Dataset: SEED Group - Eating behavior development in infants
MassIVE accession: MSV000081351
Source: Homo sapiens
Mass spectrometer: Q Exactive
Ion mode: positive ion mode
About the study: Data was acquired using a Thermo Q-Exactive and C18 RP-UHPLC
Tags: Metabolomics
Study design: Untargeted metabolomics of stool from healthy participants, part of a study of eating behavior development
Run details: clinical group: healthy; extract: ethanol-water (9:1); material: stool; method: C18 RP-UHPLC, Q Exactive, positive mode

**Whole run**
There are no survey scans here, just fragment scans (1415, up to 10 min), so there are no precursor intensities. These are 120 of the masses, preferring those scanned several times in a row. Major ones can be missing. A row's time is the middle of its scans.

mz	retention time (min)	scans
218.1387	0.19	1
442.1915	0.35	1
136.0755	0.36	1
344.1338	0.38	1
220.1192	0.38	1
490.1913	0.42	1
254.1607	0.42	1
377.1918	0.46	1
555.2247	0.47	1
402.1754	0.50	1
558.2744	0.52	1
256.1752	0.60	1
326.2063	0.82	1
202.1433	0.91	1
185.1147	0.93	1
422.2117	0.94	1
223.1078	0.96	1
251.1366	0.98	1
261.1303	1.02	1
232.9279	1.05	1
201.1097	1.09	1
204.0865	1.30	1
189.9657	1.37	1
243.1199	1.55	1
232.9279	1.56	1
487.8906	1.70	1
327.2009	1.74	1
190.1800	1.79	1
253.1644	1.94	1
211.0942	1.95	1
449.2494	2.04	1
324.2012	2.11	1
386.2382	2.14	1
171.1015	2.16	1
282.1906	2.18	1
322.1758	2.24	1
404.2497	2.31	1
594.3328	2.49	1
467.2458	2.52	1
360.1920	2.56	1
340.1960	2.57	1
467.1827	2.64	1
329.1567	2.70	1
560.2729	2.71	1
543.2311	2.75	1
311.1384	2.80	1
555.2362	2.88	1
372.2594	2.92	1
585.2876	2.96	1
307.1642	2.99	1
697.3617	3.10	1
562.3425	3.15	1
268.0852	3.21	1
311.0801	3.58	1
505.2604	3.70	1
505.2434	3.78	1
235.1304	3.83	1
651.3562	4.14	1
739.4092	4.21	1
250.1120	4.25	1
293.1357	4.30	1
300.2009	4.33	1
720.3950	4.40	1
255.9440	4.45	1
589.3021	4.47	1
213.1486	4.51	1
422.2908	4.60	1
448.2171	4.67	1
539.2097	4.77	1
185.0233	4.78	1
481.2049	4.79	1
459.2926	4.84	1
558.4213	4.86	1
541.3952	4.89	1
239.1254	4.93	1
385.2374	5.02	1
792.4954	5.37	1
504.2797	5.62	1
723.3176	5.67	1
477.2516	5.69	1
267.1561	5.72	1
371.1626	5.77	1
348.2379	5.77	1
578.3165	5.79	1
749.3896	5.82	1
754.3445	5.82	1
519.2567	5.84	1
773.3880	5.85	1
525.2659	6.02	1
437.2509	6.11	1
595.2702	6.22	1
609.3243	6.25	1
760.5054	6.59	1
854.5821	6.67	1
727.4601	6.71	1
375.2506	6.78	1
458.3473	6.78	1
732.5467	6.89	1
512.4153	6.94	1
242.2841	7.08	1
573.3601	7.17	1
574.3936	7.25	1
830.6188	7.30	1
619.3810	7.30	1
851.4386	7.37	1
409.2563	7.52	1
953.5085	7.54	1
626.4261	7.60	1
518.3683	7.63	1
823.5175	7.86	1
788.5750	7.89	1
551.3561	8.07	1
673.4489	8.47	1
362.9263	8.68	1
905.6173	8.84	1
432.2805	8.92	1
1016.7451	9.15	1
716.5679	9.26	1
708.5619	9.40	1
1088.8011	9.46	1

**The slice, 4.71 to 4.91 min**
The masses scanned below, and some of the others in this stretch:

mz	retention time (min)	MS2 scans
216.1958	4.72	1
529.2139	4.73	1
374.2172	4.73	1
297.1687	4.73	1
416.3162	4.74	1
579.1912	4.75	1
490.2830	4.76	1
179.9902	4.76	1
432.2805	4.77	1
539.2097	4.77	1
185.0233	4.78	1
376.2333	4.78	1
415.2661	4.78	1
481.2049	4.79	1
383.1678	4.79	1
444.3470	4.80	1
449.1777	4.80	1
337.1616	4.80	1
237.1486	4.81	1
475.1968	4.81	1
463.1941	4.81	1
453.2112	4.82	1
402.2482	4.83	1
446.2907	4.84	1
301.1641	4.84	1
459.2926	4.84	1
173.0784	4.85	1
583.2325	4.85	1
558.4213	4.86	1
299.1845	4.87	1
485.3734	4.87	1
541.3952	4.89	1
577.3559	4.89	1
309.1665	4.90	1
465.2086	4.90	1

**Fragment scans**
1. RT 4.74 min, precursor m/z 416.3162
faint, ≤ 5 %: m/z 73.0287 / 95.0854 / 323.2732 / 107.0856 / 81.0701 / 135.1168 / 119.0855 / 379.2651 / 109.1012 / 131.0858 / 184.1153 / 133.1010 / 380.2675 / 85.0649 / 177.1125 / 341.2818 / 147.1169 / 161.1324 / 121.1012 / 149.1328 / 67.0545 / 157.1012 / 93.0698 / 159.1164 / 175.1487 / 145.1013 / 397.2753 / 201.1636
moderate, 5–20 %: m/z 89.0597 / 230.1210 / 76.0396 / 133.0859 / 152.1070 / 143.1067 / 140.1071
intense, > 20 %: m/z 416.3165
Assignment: Ion C26H42NO3+, likely [M+H]+ of C26H41NO3; structure open. Confidence 0.76. Likely class: Steroids and steroid derivatives.
Peak formulas, by exact mass: 416.3165 = C26H42NO3+ precursor | 323.2732 = C24H35+ | 201.1636 = C15H21+ | 175.1487 = C13H19+ | 161.1324 = C12H17+ | 159.1164 = C12H15+ | 157.1012 = C12H13+ | 152.1070 = C9H14NO+ | 149.1328 = C11H17+ | 147.1169 = C11H15+ | 145.1013 = C11H13+ | 143.1067 = C8H15O2+ | 140.1071 = C8H14NO+ | 135.1168 = C10H15+ | 131.0858 = C10H11+ | 121.1012 = C9H13+ | 119.0855 = C9H11+ | 109.1012 = C8H13+ | 107.0856 = C8H11+ | 95.0854 = C7H11+ | 93.0698 = C7H9+ | 85.0649 = C5H9O+ | 81.0701 = C6H9+ | 76.0396 = C2H6NO2+ | 73.0287 = C3H5O2+ | 67.0545 = C5H7+

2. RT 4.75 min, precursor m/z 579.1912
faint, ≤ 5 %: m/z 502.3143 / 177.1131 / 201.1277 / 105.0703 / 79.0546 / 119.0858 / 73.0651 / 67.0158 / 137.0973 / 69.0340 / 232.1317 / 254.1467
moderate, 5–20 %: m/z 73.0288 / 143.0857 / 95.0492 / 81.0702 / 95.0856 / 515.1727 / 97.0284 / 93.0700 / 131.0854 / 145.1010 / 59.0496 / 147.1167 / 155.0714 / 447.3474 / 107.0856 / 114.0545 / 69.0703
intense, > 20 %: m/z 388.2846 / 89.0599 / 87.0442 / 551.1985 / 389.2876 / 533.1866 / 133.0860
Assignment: Losses from the precursor: CH2O2 to 533.1866. Fragments with one fitting formula: 147.1167 C11H15+, 145.1010 C11H13+, 143.0857 C11H11+, 131.0854 C10H11+, 114.0545 C5H8NO2+, 107.0856 C8H11+, 97.0284 C5H5O2+, 95.0856 C7H11+, 95.0492 C6H7O+, 93.0700 C7H9+, 89.0599 C4H9O2+, 87.0442 C4H7O2+, 81.0702 C6H9+, 73.0288 C3H5O2+, 69.0703 C5H9+, 59.0496 C3H7O+. No confident formula. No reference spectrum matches.

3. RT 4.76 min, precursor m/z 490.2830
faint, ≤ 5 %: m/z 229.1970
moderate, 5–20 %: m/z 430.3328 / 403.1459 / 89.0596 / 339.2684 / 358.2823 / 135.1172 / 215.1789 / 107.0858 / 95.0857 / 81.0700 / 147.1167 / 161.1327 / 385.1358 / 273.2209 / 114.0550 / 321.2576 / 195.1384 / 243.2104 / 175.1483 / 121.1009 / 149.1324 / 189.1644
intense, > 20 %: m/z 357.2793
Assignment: Composition C24H44NO7S+; not identified further.

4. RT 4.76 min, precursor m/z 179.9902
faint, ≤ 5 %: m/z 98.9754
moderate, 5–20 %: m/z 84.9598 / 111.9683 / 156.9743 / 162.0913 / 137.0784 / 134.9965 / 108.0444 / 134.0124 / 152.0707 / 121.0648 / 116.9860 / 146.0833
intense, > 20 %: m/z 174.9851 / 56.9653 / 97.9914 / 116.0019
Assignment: Probably not a sample metabolite as such: calcium adduct ion, CaC5H6N3S+. Confidence 0.62.

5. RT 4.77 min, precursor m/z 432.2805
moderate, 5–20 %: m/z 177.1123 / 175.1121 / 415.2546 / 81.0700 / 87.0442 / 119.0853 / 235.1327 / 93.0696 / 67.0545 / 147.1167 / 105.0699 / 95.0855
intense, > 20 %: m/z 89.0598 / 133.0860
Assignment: [M+NH4]+ of C18H38O10; probably Nonaethylene glycol, OCCOCCOCCOCCOCCOCCOCCOCCOCCO or a near isomer. Confidence 0.87.
Peak formulas, by exact mass: 415.2546 = C18H39O10+ | 235.1327 = C14H19O3+ | 177.1123 = C8H17O4+ | 175.1121 = C12H15O+ | 147.1167 = C11H15+ | 119.0853 = C9H11+ | 105.0699 = C8H9+ | 95.0855 = C7H11+ | 93.0696 = C7H9+ | 89.0598 = C4H9O2+ | 87.0442 = C4H7O2+ | 81.0700 = C6H9+ | 67.0545 = C5H7+
Candidates for C18H38O10 [M+NH4]+, with the chance of each: Nonaethylene glycol, OCCOCCOCCOCCOCCOCCOCCOCCOCCO (43%) | something else (57%)

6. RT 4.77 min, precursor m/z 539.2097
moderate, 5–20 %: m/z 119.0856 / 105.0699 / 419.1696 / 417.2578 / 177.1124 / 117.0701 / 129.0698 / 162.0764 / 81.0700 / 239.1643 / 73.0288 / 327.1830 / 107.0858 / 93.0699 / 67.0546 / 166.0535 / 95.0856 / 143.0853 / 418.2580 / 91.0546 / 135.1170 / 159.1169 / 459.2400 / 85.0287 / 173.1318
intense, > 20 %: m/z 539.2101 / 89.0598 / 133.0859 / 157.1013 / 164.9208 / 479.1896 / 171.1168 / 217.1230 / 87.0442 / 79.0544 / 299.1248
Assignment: Ion formula probably C24H36NaO12+. Confidence 0.61.
Peak formulas, by exact mass: 539.2101 = C24H36NaO12+ precursor | 479.1896 = C22H32NaO10+ | 419.1696 = C22H27O8+ | 299.1248 = C16H20NaO4+ | 239.1643 = C14H23O3+ | 217.1230 = C14H17O2+ | 177.1124 = C8H17O4+ | 173.1318 = C13H17+ | 171.1168 = C13H15+ | 159.1169 = C12H15+ | 157.1013 = C12H13+ | 143.0853 = C11H11+ | 135.1170 = C10H15+ | 129.0698 = C10H9+ | 119.0856 = C9H11+ | 117.0701 = C9H9+ | 107.0858 = C8H11+ | 105.0699 = C8H9+ | 95.0856 = C7H11+ | 93.0699 = C7H9+ | 91.0546 = C7H7+ | 89.0598 = C4H9O2+ | 87.0442 = C4H7O2+ | 85.0287 = C4H5O2+ | 81.0700 = C6H9+ | 79.0544 = C6H7+ | 73.0288 = C3H5O2+ | 67.0546 = C5H7+

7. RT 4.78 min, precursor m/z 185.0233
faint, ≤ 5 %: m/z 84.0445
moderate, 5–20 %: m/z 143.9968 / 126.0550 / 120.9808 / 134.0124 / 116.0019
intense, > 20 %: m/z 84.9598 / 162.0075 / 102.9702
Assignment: Probably not a sample metabolite as such: calcium adduct ion, CaC5H9N2O3+. Confidence 0.93.

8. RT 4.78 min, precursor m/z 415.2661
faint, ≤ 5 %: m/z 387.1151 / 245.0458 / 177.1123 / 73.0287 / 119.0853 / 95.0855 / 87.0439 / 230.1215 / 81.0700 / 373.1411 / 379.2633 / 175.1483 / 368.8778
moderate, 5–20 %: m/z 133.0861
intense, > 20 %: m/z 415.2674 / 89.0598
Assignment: Fragments with one fitting formula: 119.0853 C9H11+, 95.0855 C7H11+, 89.0598 C4H9O2+, 87.0439 C4H7O2+, 81.0700 C6H9+, 73.0287 C3H5O2+. Candidate ion formulas, none certain: C20H40NaO7+, score 0.20. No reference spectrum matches.

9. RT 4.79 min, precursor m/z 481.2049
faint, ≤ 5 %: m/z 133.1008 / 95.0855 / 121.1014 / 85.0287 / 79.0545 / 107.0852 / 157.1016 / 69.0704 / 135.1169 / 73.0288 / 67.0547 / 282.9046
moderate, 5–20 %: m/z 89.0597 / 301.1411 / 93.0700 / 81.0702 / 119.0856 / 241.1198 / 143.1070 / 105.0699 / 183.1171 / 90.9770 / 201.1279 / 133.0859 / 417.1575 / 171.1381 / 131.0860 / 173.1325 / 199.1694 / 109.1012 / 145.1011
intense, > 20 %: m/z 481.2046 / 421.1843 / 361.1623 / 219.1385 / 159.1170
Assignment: Ion C22H34NaO10+, likely [M+Na]+ of C22H34O10; structure open. Confidence 0.83.
Peak formulas, by exact mass: 481.2046 = C22H34NaO10+ precursor | 421.1843 = C20H30NaO8+ | 361.1623 = C18H26NaO6+ | 301.1411 = C16H22NaO4+ | 241.1198 = C14H18NaO2+ | 219.1385 = C14H19O2+ | 201.1279 = C14H17O+ | 199.1694 = C12H23O2+ | 183.1171 = C14H15+ | 173.1325 = C13H17+ | 171.1381 = C10H19O2+ | 159.1170 = C12H15+ | 157.1016 = C12H13+ | 145.1011 = C11H13+ | 143.1070 = C8H15O2+ | 135.1169 = C10H15+ | 131.0860 = C10H11+ | 121.1014 = C9H13+ | 119.0856 = C9H11+ | 109.1012 = C8H13+ | 107.0852 = C8H11+ | 105.0699 = C8H9+ | 95.0855 = C7H11+ | 93.0700 = C7H9+ | 89.0597 = C4H9O2+ | 85.0287 = C4H5O2+ | 81.0702 = C6H9+ | 79.0545 = C6H7+ | 73.0288 = C3H5O2+ | 69.0704 = C5H9+ | 67.0547 = C5H7+

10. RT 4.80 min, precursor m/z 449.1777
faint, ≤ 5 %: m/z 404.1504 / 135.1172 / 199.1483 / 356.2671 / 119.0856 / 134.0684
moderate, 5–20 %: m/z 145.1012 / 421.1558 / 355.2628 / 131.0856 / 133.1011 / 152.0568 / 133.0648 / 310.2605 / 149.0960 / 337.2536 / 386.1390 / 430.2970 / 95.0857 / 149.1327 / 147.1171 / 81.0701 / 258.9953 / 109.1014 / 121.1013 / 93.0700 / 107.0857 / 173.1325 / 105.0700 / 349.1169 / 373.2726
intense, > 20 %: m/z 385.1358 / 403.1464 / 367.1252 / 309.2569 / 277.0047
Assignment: Fragments with one fitting formula: 173.1325 C13H17+, 149.1327 C11H17+, 149.0960 C10H13O+, 147.1171 C11H15+, 145.1012 C11H13+, 131.0856 C10H11+, 121.1013 C9H13+, 109.1014 C8H13+, 107.0857 C8H11+, 105.0700 C8H9+, 95.0857 C7H11+, 93.0700 C7H9+, 81.0701 C6H9+. No confident formula. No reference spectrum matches.

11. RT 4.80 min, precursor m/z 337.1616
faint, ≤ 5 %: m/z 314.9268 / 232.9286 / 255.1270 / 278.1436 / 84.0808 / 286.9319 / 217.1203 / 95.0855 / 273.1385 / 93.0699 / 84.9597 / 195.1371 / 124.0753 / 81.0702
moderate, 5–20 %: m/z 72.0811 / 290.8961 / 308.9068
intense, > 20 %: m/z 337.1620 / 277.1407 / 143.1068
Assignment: Ion C16H26NaO6+, likely [M+Na]+ of C16H26O6; structure open. A better scan would help confirm this. Confidence 0.93.
Peak formulas, by exact mass: 337.1620 = C16H26NaO6+ precursor | 277.1407 = C14H22NaO4+ | 217.1203 = C12H18NaO2+ | 195.1371 = C12H19O2+ | 143.1068 = C8H15O2+ | 95.0855 = C7H11+ | 93.0699 = C7H9+ | 81.0702 = C6H9+

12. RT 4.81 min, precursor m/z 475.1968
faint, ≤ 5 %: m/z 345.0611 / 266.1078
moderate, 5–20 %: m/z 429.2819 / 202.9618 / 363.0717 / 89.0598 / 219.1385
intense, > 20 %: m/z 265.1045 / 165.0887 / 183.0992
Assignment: Ion C20H36NaO9S+, likely [M+Na]+ of C20H36O9S; structure open. Confidence 0.85. Likely class: Fatty Acyls.
Peak formulas, by exact mass: 363.0717 = C12H20NaO9S+ | 345.0611 = C12H18NaO8S+ | 265.1045 = C12H18NaO5+ | 219.1385 = C14H19O2+ | 202.9618 = C4H4NaO6S+ | 183.0992 = C8H16NaO3+ | 165.0887 = C8H14NaO2+ | 89.0598 = C4H9O2+

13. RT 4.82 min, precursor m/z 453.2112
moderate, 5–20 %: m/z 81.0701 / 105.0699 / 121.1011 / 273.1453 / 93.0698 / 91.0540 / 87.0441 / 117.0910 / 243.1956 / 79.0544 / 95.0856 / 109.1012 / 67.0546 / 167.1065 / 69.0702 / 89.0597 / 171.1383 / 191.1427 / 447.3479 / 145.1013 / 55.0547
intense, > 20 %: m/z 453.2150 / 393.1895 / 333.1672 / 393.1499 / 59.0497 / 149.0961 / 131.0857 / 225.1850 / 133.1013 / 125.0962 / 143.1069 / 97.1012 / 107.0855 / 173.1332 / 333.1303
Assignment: Comes out with scan 5, and together they fit one molecule, C18H38O10, as [M+NH4]+ there and [M+K]+ here. From this scan alone: Losses from the precursor: C2H4O2 to 393.1895. Fragments with one fitting formula: 171.1383 C10H19O2+, 149.0961 C10H13O+, 145.1013 C11H13+, 143.1069 C8H15O2+, 131.0857 C10H11+, 125.0962 C8H13O+, 121.1011 C9H13+, 117.0910 C6H13O2+, 109.1012 C8H13+, 107.0855 C8H11+, 105.0699 C8H9+, 97.1012 C7H13+, 95.0856 C7H11+, 93.0698 C7H9+, 91.0540 C7H7+, 89.0597 C4H9O2+, 87.0441 C4H7O2+, 81.0701 C6H9+, 79.0544 C6H7+, 69.0702 C5H9+, 67.0546 C5H7+, 59.0497 C3H7O+, 55.0547 C4H7+. No confident formula. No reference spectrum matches.

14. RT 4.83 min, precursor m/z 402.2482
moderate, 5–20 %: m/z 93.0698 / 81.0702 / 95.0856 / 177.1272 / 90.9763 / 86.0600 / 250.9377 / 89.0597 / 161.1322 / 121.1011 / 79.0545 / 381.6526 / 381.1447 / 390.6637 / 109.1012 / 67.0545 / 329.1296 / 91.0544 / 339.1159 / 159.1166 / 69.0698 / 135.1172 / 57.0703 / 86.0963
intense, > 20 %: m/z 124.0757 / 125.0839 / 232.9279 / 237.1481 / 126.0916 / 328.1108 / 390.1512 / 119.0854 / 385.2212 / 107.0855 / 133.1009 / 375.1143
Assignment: Ion formula probably C20H36NO7+. A better scan would help confirm this. Confidence 0.71.
Peak formulas, by exact mass: 385.2212 = C20H33O7+ | 237.1481 = C14H21O3+ | 177.1272 = C12H17O+ | 161.1322 = C12H17+ | 159.1166 = C12H15+ | 135.1172 = C10H15+ | 121.1011 = C9H13+ | 119.0854 = C9H11+ | 109.1012 = C8H13+ | 107.0855 = C8H11+ | 95.0856 = C7H11+ | 93.0698 = C7H9+ | 91.0544 = C7H7+ | 89.0597 = C4H9O2+ | 81.0702 = C6H9+ | 79.0545 = C6H7+ | 69.0698 = C5H9+ | 67.0545 = C5H7+ | 57.0703 = C4H9+

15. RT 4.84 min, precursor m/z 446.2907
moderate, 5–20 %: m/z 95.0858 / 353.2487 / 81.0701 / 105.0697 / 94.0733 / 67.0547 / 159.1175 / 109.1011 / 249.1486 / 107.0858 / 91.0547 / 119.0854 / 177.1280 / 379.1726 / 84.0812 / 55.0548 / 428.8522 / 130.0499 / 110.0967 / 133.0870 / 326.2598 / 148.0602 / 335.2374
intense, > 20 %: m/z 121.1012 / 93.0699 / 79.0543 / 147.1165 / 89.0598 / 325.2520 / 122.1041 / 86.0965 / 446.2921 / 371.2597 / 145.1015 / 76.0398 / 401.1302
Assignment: Ion C26H40NO5+, likely [M+H]+ of C26H39NO5; structure open. Confidence 0.73.
Peak formulas, by exact mass: 446.2921 = C26H40NO5+ precursor | 353.2487 = C24H33O2+ | 335.2374 = C24H31O+ | 325.2520 = C23H33O+ | 249.1486 = C15H21O3+ | 177.1280 = C12H17O+ | 159.1175 = C12H15+ | 148.0602 = C5H10NO4+ | 147.1165 = C11H15+ | 145.1015 = C11H13+ | 130.0499 = C5H8NO3+ | 121.1012 = C9H13+ | 119.0854 = C9H11+ | 110.0967 = C7H12N+ | 109.1011 = C8H13+ | 107.0858 = C8H11+ | 105.0697 = C8H9+ | 95.0858 = C7H11+ | 93.0699 = C7H9+ | 91.0547 = C7H7+ | 86.0965 = C5H12N+ | 84.0812 = C5H10N+ | 81.0701 = C6H9+ | 79.0543 = C6H7+ | 76.0398 = C2H6NO2+ | 67.0547 = C5H7+ | 55.0548 = C4H7+

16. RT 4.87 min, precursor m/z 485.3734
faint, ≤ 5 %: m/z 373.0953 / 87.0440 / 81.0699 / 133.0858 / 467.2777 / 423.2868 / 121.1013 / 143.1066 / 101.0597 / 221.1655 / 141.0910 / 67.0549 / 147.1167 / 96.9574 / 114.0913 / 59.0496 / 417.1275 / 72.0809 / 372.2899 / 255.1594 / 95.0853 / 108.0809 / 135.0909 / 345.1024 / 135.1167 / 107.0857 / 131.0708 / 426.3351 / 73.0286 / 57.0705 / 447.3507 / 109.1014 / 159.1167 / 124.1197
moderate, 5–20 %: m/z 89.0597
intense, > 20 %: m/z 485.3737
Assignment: Ion formula probably C30H49N2O3+. Confidence 0.57.
Peak formulas, by exact mass: 485.3737 = C30H49N2O3+ precursor | 426.3351 = C28H44NO2+ | 372.2899 = C24H38NO2+ | 221.1655 = C13H21N2O+ | 159.1167 = C12H15+ | 147.1167 = C11H15+ | 143.1066 = C8H15O2+ | 141.0910 = C8H13O2+ | 135.1167 = C10H15+ | 131.0708 = C6H11O3+ | 121.1013 = C9H13+ | 114.0913 = C6H12NO+ | 109.1014 = C8H13+ | 108.0809 = C7H10N+ | 107.0857 = C8H11+ | 101.0597 = C5H9O2+ | 95.0853 = C7H11+ | 87.0440 = C4H7O2+ | 81.0699 = C6H9+ | 73.0286 = C3H5O2+ | 72.0809 = C4H10N+ | 67.0549 = C5H7+ | 59.0496 = C3H7O+ | 57.0705 = C4H9+

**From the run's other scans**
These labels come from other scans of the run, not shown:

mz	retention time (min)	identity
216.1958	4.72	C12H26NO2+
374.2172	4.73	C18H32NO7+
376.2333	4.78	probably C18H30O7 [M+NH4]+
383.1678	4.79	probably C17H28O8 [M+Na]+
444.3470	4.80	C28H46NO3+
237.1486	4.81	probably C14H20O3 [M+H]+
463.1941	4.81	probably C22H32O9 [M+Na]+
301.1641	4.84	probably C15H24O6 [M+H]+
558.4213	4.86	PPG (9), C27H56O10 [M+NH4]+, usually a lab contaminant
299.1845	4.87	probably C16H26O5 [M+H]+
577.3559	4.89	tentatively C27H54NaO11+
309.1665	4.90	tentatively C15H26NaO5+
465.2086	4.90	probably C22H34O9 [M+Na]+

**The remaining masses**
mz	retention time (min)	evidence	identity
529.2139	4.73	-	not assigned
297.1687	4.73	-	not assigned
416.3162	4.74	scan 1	probably C26H41NO3 [M+H]+
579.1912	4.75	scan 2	not assigned
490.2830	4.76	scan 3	probably C24H44NO7S+
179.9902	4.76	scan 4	probably a calcium adduct ion
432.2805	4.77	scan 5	likely Nonaethylene glycol or an isomer, C18H38O10 [M+NH4]+, usually a lab contaminant
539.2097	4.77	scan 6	tentatively C24H36NaO12+
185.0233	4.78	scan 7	probably a calcium adduct ion
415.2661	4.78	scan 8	not assigned
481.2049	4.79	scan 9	probably C22H34O10 [M+Na]+
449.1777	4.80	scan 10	not assigned
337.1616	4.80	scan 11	probably C16H26O6 [M+Na]+
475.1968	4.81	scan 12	probably C20H36O9S [M+Na]+
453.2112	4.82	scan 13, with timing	probably [M+K]+ of the molecule that gives 432.2805 (likely Nonaethylene glycol or an isomer), usually a lab contaminant
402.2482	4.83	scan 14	tentatively C20H36NO7+
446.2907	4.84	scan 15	probably C26H39NO5 [M+H]+
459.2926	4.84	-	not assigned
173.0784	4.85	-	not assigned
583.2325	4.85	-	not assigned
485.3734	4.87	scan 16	tentatively C30H49N2O3+
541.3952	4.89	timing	probably [M+H]+ of the molecule that gives 558.4213 (PPG (9)), usually a lab contaminant

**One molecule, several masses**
- At 4.77 min, 2 masses probably come from one molecule, likely Nonaethylene glycol or an isomer (C18H38O10), usually a lab contaminant: 432.2805 [M+NH4]+ and 453.2112 [M+K]+.
- At 4.86 min, 2 masses probably come from one molecule, PPG (9) (C27H56O10), usually a lab contaminant: 558.4213 [M+NH4]+ and 541.3952 [M+H]+.